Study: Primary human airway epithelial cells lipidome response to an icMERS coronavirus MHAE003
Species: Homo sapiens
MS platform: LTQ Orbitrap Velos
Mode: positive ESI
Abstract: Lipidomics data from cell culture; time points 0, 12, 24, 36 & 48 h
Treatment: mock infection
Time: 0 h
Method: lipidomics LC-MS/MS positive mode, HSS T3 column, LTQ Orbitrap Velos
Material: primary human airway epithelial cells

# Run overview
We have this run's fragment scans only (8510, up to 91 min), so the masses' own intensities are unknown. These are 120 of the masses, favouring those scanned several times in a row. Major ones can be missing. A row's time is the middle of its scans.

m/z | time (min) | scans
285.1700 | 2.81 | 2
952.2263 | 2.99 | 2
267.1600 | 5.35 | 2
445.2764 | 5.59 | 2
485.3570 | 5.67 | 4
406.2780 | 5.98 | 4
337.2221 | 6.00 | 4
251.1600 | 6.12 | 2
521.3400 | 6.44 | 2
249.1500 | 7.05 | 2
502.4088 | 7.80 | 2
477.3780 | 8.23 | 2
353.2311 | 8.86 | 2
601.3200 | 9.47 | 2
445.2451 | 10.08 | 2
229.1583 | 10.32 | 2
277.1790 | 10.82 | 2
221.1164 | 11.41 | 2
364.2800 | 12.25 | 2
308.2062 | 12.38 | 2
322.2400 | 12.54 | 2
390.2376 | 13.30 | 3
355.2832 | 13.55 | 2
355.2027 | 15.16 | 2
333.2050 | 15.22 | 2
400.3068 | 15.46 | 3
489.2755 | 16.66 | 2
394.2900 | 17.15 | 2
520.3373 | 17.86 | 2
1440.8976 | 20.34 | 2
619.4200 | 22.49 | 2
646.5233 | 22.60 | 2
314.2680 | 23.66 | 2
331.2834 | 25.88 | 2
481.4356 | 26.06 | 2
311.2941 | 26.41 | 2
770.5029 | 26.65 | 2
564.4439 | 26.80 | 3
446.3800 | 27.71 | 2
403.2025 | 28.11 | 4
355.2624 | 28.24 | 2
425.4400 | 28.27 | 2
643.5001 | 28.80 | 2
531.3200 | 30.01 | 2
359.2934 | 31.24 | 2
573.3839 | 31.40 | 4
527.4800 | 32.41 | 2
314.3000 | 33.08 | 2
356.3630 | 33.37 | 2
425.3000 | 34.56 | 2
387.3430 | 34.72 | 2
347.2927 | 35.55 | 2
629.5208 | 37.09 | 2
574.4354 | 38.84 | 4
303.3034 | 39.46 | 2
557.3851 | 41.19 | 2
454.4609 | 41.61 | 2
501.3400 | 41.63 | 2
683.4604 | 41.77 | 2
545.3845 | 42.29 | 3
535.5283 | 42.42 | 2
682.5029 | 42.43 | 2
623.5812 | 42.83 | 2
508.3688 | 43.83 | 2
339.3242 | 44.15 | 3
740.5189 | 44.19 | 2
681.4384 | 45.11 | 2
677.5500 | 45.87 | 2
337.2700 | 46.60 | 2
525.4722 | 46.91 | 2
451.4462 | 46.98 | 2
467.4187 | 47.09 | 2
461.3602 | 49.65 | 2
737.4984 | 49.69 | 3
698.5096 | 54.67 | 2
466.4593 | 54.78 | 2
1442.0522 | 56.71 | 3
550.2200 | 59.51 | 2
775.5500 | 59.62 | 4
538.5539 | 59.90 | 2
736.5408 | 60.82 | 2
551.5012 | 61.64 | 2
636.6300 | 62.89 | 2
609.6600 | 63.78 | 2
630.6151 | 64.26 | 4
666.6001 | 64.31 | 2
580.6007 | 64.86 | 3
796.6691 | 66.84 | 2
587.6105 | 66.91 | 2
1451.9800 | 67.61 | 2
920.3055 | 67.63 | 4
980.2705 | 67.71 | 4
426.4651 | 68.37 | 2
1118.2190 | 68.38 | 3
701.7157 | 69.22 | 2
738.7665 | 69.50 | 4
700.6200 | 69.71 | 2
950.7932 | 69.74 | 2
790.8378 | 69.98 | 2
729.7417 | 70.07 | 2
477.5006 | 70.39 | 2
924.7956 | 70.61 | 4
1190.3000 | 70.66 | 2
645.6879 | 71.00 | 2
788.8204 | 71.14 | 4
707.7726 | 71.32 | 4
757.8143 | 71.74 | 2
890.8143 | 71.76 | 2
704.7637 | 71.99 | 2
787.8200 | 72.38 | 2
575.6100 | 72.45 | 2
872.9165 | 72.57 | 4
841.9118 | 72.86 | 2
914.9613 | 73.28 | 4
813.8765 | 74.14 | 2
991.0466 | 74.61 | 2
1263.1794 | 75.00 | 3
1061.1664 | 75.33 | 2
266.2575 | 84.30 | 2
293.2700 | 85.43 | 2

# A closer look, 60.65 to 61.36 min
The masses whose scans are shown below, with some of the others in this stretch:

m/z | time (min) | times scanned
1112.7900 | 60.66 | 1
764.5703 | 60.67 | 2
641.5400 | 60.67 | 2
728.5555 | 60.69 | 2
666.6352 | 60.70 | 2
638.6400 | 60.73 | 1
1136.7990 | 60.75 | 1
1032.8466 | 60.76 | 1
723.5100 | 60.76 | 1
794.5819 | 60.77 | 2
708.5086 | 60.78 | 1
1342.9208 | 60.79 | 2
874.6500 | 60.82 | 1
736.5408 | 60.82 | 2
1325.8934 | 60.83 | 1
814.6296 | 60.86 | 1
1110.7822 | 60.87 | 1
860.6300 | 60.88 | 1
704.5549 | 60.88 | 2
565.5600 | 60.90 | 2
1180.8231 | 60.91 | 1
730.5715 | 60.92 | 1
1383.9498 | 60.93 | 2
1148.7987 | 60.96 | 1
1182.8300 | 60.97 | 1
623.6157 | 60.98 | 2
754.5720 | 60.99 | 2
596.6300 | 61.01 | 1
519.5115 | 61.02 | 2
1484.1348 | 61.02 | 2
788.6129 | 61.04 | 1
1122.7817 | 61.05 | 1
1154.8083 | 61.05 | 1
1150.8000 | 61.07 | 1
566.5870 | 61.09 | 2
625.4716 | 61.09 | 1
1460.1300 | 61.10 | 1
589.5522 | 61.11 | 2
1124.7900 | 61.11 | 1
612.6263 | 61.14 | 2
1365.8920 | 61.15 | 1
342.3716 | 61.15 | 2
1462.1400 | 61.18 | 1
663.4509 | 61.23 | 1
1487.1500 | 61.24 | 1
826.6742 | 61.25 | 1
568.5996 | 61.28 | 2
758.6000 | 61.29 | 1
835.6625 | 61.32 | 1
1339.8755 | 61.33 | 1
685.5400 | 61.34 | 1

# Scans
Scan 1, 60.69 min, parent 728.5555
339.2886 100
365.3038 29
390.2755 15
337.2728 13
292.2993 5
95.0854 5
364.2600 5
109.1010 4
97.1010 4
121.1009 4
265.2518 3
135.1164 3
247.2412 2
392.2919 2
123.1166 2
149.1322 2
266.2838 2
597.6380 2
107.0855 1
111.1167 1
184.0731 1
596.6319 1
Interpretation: C41H79NO7P+; most likely C41H78NO7P as [M+H]+. No structure assigned. Estimated probability 0.99. Class: Glycerophospholipids.
Peak formulas, by exact mass:
  365.3038 C23H41O3+
  339.2886 C21H39O3+
  337.2728 C21H37O3+
  292.2993 C20H38N+
  95.0854 C7H11+

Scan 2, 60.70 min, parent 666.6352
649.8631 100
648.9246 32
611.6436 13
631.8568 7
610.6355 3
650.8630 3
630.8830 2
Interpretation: Ion formula C42H84NO4+; adduct and structure open. A better scan would help confirm this. Some main peaks are unassigned, so the spectrum may be mixed.

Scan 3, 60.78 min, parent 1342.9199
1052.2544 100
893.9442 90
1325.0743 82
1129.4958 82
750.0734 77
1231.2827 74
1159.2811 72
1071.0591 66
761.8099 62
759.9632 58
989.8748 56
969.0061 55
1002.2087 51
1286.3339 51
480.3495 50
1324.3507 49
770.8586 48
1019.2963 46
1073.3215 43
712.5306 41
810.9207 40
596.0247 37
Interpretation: Tentative composition C84H130NO8P2+. This ion alone may not settle the call. Some main peaks are unassigned, so the spectrum may be mixed.

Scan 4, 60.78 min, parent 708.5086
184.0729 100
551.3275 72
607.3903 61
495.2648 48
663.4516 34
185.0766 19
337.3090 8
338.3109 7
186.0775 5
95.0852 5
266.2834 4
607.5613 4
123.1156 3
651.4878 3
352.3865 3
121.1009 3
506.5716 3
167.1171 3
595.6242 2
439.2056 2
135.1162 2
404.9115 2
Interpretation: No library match. Formula: undetermined. Neutral losses: C2H7N to 663.4516. Small ions: 95.0852 C7H11+.

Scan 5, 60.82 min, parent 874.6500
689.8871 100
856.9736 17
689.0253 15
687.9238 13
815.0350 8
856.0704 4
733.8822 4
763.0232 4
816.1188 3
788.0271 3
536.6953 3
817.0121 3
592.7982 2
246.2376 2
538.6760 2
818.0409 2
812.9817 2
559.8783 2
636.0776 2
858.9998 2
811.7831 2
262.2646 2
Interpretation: Tentative composition C48H93NO10P+. A better scan would help confirm this. Some main peaks are unassigned, so the spectrum may be mixed.

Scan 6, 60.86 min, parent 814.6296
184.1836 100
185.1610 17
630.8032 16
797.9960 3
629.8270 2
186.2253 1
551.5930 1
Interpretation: Tentative composition C46H89NO8P+. A better scan would help confirm this.

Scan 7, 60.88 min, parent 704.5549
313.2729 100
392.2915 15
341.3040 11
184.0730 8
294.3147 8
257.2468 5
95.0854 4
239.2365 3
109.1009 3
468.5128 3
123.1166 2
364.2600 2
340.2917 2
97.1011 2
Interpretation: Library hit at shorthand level: PE O-34:1 | C39H78NO7P | [M+H]+. Compound class: ether phosphatidylethanolamine.
Peak formulas, by exact mass:
  392.2915 C20H43NO4P+
  364.2600 C18H39NO4P+
  341.3040 C21H41O3+
  313.2729 C19H37O3+
  294.3147 C20H40N+
  257.2468 C16H33O2+
  239.2365 C16H31O+
  184.0730 C5H15NO4P+
  123.1166 C9H15+
  109.1009 C8H13+
  97.1011 C7H13+
  95.0854 C7H11+

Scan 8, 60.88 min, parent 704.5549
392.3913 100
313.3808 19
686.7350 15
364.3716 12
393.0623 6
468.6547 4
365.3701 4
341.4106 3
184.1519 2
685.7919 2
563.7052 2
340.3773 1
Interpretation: Ion formula C39H79NO7P+; adduct and structure open. A better scan would help confirm this.

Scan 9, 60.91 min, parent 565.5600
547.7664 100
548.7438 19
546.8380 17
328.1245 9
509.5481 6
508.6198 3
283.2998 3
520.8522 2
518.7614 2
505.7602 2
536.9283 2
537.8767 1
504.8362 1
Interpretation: Ion formula C36H73N2O2+; adduct and structure open. A better scan would help confirm this. Some main peaks are unassigned, so the spectrum may be mixed.

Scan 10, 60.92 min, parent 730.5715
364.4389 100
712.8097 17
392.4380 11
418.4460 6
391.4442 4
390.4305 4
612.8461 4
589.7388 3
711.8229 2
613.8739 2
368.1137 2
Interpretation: Tentative composition C41H81NO7P+. Some main peaks are unassigned, so the spectrum may be mixed.

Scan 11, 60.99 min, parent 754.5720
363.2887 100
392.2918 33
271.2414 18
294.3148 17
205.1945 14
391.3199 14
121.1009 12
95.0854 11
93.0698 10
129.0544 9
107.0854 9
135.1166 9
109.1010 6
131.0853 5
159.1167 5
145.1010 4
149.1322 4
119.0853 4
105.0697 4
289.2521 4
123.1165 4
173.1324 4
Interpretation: Ion formula C43H81NO7P+; adduct and structure open. Estimated probability 1.00. Class: Glycerophospholipids.
Peak formulas, by exact mass:
  391.3199 C25H43O3+
  363.2887 C23H39O3+
  294.3148 C20H40N+
  271.2414 C20H31+
  205.1945 C15H25+
  159.1167 C12H15+
  149.1322 C11H17+
  145.1010 C11H13+
  135.1166 C10H15+
  131.0853 C10H11+
  129.0544 C6H9O3+
  121.1009 C9H13+
  119.0853 C9H11+
  109.1010 C8H13+
  107.0854 C8H11+
  95.0854 C7H11+
  93.0698 C7H9+

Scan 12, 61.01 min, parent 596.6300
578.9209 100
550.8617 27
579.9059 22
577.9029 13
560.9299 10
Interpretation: Reads as inorganic or metal-containing ion. A better scan would help confirm this. Estimated probability 0.78.

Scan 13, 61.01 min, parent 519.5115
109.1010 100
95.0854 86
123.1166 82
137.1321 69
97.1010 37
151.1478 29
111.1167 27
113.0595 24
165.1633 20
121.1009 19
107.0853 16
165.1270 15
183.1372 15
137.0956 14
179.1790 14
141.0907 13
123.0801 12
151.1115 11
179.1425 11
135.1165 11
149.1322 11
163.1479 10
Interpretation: Tentative composition C35H67O2+. Estimated probability 0.81.
Peak formulas, by exact mass:
  183.1372 C11H19O2+
  179.1790 C13H23+
  179.1425 C12H19O+
  165.1633 C12H21+
  165.1270 C11H17O+
  163.1479 C12H19+
  151.1478 C11H19+
  151.1115 C10H15O+
  149.1322 C11H17+
  141.0907 C8H13O2+
  137.1321 C10H17+
  137.0956 C9H13O+
  135.1165 C10H15+
  123.1166 C9H15+
  123.0801 C8H11O+
  121.1009 C9H13+
  113.0595 C6H9O2+
  111.1167 C8H15+
  109.1010 C8H13+
  107.0853 C8H11+
  97.1010 C7H13+
  95.0854 C7H11+

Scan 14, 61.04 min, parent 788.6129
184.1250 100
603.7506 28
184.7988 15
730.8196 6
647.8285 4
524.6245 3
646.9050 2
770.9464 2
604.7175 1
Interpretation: C44H87NO8P+; most likely C44H86NO8P as [M+H]+. No structure assigned. Estimated probability 0.85. Class: Glycerophospholipids.

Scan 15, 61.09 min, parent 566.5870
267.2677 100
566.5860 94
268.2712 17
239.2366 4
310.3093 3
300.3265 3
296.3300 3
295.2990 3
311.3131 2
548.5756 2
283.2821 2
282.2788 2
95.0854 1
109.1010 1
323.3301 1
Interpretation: Ion formula C37H76NO2+; adduct and structure open. Estimated probability 0.96.
Peak formulas, by exact mass:
  566.5860 C37H76NO2+ (precursor)
  267.2677 C18H35O+

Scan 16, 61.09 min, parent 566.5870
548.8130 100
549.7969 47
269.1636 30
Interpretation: Reads as inorganic or metal-containing ion. Estimated probability 0.80.

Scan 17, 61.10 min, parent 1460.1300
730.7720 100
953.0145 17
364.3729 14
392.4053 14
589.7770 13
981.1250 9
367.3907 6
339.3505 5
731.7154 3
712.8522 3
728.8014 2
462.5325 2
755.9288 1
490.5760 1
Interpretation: Ion formula C82H161N2O14P2+; adduct and structure open. This ion alone may not settle the call. Some main peaks are unassigned, so the spectrum may be mixed.

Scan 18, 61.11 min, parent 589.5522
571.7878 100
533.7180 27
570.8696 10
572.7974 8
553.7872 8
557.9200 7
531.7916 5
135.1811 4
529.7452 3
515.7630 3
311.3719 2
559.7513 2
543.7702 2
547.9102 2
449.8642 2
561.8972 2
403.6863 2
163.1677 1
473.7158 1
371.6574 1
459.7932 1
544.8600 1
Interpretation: Ion formula C39H73O3+; adduct and structure open. A better scan would help confirm this. Some main peaks are unassigned, so the spectrum may be mixed.

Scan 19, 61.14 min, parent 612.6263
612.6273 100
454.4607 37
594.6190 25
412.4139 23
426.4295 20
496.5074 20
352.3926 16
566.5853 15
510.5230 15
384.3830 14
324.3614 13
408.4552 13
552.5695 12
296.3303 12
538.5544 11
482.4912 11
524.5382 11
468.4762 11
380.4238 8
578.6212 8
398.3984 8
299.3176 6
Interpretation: Formula only (level 4): C39H81NO3, [M+H]+.
Peak formulas, by exact mass:
  612.6273 C39H82NO3+ (precursor)
  594.6190 C39H80NO2+
  566.5853 C37H76NO2+
  552.5695 C36H74NO2+
  538.5544 C35H72NO2+
  524.5382 C34H70NO2+
  510.5230 C33H68NO2+
  496.5074 C32H66NO2+
  482.4912 C31H64NO2+
  468.4762 C30H62NO2+
  454.4607 C29H60NO2+
  426.4295 C27H56NO2+
  412.4139 C26H54NO2+
  408.4552 C28H58N+
  398.3984 C25H52NO2+
  384.3830 C24H50NO2+
  380.4238 C26H54N+
  352.3926 C24H50N+
  324.3614 C22H46N+
  296.3303 C20H42N+

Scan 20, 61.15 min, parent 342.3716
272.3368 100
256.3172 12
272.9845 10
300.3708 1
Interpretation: Tentative composition C22H48NO+. Some main peaks are unassigned, so the spectrum may be mixed.

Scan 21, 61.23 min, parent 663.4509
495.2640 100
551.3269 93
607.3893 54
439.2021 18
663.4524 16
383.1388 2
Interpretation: Tris(2,4-di-tert-butylphenyl)phosphate, C42H63O4P, [M+H]+, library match (level 2). SMILES CC(C)(C)c1ccc(OP(=O)(Oc2ccc(C(C)(C)C)cc2C(C)(C)C)Oc2ccc(C(C)(C)C)cc2C(C)(C)C)c(C(C)(C)C)c1. Belongs to Organic phosphoric acids and derivatives.
Peak formulas, by exact mass:
  663.4524 C42H64O4P+ (precursor)
  607.3893 C38H56O4P+
  551.3269 C34H48O4P+
  495.2640 C30H40O4P+
  439.2021 C26H32O4P+
  383.1388 C22H24O4P+

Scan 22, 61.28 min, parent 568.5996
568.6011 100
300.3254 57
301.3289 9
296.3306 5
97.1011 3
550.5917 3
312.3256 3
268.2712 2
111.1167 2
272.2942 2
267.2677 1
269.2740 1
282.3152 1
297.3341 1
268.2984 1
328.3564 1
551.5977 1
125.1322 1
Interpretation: Tentative composition C37H78NO2+. A better scan would help confirm this. Estimated probability 0.77.
Peak formulas, by exact mass:
  568.6011 C37H78NO2+ (precursor)
  550.5917 C37H76NO+
  312.3256 C20H42NO+
  300.3254 C19H42NO+
  296.3306 C20H42N+
  97.1011 C7H13+

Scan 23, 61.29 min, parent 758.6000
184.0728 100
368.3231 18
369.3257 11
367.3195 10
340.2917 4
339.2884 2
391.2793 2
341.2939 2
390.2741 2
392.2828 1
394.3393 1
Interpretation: Precursor ion composition C43H85NO7P+; no structure assigned.
Peak formulas, by exact mass:
  367.3195 C23H43O3+
  184.0728 C5H15NO4P+

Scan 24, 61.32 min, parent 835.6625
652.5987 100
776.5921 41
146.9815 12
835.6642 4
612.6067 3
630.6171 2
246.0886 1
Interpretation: [M+Na]+ of SM 42:2;O2, C47H93N2O6P. Estimated probability 0.95.
Peak formulas, by exact mass:
  835.6642 C47H93N2NaO6P+ (precursor)
  776.5921 C44H84NNaO6P+
  146.9815 C2H5NaO4P+

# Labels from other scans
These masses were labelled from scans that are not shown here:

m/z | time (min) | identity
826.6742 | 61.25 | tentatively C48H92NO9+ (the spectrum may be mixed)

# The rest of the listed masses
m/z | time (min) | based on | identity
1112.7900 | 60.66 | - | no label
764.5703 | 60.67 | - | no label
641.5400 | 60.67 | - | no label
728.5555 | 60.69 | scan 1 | probably C41H78NO7P [M+H]+
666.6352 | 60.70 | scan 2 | probably C42H84NO4+ (the spectrum may be mixed)
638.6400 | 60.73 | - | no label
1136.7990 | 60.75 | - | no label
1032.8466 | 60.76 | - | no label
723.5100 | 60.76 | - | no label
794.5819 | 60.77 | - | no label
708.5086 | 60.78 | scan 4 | no label
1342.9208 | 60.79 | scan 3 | tentatively C84H130NO8P2+ (the spectrum may be mixed)
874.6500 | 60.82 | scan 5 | tentatively C48H93NO10P+ (the spectrum may be mixed)
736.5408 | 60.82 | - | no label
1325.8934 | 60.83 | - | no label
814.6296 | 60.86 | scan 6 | tentatively C46H89NO8P+
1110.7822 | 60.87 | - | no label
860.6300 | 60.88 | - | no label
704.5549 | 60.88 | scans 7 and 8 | putatively PE O-34:1, C39H78NO7P [M+H]+
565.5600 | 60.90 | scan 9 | probably C36H73N2O2+ (the spectrum may be mixed)
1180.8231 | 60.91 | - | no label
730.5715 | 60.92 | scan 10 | tentatively C41H81NO7P+ (the spectrum may be mixed)
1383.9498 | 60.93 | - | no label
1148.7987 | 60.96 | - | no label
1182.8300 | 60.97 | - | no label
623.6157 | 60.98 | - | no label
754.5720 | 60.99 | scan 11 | C43H81NO7P+
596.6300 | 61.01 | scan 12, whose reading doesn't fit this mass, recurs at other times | no label (perhaps background, or a peak's tail)
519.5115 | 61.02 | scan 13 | tentatively C35H67O2+
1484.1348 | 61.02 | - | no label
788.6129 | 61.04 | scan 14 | probably C44H86NO8P [M+H]+
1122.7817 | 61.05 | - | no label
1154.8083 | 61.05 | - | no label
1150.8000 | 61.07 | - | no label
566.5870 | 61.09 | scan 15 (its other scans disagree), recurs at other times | C37H76NO2+ (perhaps background, or a peak's tail)
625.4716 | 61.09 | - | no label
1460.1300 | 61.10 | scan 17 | probably C82H161N2O14P2+ (the spectrum may be mixed)
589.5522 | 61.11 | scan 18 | probably C39H73O3+ (the spectrum may be mixed)
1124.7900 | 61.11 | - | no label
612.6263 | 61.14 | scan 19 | probably C39H81NO3 [M+H]+
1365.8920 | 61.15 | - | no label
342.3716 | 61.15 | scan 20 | tentatively C22H48NO+ (the spectrum may be mixed)
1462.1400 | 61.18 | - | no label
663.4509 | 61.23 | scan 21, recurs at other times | putatively Tris(2,4-di-tert-butylphenyl)phosphate, C42H63O4P [M+H]+, usually a lab contaminant (perhaps background, or a peak's tail)
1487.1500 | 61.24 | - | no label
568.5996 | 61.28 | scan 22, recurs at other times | tentatively C37H78NO2+ (perhaps background, or a peak's tail)
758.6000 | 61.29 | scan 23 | C43H85NO7P+
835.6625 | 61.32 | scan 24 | SM 42:2;O2, C47H93N2O6P [M+Na]+
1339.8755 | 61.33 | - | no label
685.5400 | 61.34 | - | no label